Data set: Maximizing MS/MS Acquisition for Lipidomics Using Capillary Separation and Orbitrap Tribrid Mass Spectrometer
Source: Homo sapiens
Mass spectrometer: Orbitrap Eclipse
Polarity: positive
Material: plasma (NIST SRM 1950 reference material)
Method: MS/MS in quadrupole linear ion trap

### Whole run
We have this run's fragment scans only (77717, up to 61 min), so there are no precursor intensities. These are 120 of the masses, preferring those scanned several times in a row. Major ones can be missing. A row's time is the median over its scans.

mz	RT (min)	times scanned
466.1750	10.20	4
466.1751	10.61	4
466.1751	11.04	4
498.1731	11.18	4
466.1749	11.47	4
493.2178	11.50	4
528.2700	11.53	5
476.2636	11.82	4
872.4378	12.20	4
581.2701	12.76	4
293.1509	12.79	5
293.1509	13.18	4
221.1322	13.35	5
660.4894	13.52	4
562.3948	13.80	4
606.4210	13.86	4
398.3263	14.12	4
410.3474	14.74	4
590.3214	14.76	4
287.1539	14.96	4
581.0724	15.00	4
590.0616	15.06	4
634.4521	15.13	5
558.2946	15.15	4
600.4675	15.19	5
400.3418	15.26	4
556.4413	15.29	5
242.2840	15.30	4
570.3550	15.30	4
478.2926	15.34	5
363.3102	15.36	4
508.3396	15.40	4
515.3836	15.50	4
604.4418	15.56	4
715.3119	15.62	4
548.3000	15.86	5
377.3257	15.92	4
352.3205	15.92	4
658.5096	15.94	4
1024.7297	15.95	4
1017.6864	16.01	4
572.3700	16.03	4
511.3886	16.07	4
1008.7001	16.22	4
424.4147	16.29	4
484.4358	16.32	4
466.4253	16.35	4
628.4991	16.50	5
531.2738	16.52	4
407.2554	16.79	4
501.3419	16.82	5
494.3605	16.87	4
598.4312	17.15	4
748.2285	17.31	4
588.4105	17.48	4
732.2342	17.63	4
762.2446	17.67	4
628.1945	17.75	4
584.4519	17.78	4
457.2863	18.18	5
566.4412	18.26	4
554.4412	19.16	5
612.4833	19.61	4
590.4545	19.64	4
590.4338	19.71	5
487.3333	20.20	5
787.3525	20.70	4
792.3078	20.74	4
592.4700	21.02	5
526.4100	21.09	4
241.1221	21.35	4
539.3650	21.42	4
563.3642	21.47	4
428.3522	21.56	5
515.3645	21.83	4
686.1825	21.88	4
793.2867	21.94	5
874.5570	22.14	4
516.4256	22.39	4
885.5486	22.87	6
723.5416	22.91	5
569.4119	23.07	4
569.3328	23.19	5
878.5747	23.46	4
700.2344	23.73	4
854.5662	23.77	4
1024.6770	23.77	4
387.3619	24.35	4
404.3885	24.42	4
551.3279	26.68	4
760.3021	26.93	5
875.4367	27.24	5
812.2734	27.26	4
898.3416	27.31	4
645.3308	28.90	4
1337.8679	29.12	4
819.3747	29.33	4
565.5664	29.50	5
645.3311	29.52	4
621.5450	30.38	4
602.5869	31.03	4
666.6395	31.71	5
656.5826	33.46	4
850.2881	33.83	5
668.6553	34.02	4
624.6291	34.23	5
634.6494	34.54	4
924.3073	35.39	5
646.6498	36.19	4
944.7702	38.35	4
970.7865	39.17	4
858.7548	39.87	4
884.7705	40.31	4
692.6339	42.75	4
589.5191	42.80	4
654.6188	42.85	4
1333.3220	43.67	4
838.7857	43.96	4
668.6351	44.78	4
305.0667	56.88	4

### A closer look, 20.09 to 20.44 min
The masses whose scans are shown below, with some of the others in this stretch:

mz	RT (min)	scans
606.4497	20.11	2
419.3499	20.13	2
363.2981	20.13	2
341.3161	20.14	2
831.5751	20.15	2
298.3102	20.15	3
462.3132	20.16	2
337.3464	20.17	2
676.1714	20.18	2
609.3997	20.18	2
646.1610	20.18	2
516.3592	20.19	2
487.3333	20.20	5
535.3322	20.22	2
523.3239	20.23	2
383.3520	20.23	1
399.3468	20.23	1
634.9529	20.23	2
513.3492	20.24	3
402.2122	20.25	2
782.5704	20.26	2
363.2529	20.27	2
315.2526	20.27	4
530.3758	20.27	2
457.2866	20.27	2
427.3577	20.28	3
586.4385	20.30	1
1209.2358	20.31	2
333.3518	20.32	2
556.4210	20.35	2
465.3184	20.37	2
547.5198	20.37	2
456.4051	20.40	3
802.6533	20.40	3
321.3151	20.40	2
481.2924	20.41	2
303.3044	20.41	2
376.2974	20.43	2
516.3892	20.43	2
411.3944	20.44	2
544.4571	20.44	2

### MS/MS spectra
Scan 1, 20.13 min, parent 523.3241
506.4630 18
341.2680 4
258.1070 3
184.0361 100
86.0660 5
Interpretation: Formula candidates: C27H48NaO8+ 0.14.

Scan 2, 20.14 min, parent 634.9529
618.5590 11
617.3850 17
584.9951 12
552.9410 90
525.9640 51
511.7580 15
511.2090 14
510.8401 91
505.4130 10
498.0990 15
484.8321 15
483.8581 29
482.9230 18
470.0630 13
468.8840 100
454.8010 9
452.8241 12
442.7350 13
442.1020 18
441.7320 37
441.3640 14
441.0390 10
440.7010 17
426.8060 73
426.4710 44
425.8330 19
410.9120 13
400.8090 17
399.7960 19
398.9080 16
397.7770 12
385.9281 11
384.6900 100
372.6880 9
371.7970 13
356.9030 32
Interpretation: Reads as inorganic or metal-containing ion. Confidence 0.65.

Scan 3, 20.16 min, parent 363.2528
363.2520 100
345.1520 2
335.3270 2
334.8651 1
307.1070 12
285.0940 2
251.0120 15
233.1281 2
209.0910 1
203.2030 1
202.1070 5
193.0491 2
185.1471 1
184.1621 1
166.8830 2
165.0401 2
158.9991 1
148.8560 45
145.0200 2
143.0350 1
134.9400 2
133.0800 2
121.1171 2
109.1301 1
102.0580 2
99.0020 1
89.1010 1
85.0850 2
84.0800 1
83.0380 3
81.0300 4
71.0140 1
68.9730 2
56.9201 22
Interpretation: Ion formula probably C22H35O4+. A better scan would help confirm this.

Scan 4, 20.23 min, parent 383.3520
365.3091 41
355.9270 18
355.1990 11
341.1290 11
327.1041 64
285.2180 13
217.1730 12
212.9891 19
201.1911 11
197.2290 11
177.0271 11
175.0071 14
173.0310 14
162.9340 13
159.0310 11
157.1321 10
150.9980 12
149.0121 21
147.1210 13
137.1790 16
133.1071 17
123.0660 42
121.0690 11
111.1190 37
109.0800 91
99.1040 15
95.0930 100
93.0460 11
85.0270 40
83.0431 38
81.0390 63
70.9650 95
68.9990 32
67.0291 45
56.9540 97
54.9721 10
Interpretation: Unassigned.

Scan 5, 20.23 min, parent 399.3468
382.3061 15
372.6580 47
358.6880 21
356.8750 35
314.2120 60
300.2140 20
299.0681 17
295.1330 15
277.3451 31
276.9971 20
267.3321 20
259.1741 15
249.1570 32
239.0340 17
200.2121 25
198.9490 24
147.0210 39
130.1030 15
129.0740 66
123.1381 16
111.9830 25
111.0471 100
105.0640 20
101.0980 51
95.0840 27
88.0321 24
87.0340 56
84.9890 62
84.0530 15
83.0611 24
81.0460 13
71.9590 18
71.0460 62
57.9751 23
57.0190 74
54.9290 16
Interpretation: Ion formula probably C24H47O4+. Much of the strong signal is not assigned to this ion.

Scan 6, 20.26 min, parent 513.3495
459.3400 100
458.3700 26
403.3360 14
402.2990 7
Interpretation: Ion formula probably C32H50O3P+. A better scan would help confirm this.

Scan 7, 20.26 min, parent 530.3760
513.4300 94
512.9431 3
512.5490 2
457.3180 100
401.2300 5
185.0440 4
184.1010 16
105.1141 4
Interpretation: Ion formula probably C32H53NO3P+. This ion alone may not settle the call. Much of the strong signal is not assigned to this ion.

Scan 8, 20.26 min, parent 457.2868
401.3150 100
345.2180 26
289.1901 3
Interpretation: Ion formula probably C28H42O3P+. A better scan would help confirm this.

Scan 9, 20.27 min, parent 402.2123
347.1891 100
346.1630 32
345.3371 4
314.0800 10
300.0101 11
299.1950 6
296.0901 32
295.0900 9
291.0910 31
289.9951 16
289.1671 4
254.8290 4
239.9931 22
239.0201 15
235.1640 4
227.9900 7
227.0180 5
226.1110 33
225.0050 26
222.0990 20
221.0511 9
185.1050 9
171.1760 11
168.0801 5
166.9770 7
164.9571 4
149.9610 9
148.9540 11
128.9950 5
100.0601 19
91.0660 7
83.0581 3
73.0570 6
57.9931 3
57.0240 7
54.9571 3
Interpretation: Reads as siloxane background ion. A better scan would help confirm this. Confidence 0.93.

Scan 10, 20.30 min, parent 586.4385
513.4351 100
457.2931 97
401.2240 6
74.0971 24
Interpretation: Ion formula probably C36H61NO3P+.

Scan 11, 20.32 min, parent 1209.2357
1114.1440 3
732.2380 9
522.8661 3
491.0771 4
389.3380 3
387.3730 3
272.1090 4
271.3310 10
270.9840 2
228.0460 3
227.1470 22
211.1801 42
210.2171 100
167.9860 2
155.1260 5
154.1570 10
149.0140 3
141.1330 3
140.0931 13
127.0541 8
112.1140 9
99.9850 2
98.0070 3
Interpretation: Not annotated.

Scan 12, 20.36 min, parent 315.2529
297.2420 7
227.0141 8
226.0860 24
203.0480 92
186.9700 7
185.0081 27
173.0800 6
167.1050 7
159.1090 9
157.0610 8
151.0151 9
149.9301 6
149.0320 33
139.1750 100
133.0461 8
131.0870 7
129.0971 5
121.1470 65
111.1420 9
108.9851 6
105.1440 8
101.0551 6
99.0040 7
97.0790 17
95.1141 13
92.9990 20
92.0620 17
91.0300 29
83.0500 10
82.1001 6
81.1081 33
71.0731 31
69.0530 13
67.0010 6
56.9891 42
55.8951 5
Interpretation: Fragment formulas: 297.2420 C18H33O3+, 173.0800 C8H13O4+. Ion formula probably C18H35O4+. Much of the strong signal is not assigned to this ion.

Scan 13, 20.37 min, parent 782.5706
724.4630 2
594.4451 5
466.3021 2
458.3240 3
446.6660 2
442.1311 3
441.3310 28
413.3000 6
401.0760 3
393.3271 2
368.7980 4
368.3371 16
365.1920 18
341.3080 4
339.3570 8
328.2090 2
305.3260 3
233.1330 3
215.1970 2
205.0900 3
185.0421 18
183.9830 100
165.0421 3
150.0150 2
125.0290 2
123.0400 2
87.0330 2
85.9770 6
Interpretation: Peaks explained: 441.3310 C22H50O6P+, 413.3000 C20H46O6P+. Ion formula probably C44H81NO8P+. Much of the strong signal is not assigned to this ion.

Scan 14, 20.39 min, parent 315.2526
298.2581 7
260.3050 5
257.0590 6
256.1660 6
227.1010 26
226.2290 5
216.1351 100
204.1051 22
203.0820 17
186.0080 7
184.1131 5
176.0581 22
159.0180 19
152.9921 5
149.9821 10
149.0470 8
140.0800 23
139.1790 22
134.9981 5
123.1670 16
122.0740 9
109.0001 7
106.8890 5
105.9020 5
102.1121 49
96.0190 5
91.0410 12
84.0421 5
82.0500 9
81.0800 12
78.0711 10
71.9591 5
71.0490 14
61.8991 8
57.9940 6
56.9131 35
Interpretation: Ion formula probably C18H35O4+. Much of the strong signal is not assigned to this ion.

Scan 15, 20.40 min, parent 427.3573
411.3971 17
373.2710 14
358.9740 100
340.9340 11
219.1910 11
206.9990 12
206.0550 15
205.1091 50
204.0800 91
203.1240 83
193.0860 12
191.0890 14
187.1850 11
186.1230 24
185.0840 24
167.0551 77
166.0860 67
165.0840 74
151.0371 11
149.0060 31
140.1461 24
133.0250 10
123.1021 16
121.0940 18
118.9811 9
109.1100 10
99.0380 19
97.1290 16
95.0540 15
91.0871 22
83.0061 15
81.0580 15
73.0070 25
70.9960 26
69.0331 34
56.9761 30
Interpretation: Not annotated.

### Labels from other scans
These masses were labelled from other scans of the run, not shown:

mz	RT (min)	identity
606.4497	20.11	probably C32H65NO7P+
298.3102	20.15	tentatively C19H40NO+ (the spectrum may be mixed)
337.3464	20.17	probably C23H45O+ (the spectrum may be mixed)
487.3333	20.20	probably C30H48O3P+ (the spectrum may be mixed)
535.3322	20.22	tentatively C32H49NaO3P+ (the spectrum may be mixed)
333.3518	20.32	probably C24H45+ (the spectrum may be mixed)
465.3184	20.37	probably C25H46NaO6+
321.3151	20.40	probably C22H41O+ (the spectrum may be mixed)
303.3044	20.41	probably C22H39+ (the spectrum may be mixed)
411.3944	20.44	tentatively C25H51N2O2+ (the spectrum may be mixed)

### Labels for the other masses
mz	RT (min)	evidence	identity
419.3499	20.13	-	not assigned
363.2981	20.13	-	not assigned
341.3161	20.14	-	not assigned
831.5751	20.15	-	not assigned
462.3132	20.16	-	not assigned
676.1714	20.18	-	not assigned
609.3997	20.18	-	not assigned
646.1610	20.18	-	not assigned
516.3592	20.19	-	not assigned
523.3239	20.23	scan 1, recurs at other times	not assigned (perhaps background, or a peak's tail)
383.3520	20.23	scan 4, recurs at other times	not assigned (perhaps background, or a peak's tail)
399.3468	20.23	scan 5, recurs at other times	tentatively C24H47O4+ (the spectrum may be mixed) (perhaps background, or a peak's tail)
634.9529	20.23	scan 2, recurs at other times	probably an inorganic or metal-containing ion (perhaps background, or a peak's tail)
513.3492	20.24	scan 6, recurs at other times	tentatively C32H50O3P+ (perhaps background, or a peak's tail)
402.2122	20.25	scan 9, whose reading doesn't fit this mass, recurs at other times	not assigned (perhaps background, or a peak's tail)
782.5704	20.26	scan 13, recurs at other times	tentatively C44H81NO8P+ (the spectrum may be mixed) (perhaps background, or a peak's tail)
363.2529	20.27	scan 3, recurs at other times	tentatively C22H35O4+ (perhaps background, or a peak's tail)
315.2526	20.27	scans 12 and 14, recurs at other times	tentatively C18H35O4+ (the spectrum may be mixed) (perhaps background, or a peak's tail)
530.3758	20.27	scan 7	tentatively C32H53NO3P+ (the spectrum may be mixed)
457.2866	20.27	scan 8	tentatively C28H42O3P+
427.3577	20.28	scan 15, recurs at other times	not assigned (perhaps background, or a peak's tail)
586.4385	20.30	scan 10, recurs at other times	tentatively C36H61NO3P+ (perhaps background, or a peak's tail)
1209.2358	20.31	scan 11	not assigned
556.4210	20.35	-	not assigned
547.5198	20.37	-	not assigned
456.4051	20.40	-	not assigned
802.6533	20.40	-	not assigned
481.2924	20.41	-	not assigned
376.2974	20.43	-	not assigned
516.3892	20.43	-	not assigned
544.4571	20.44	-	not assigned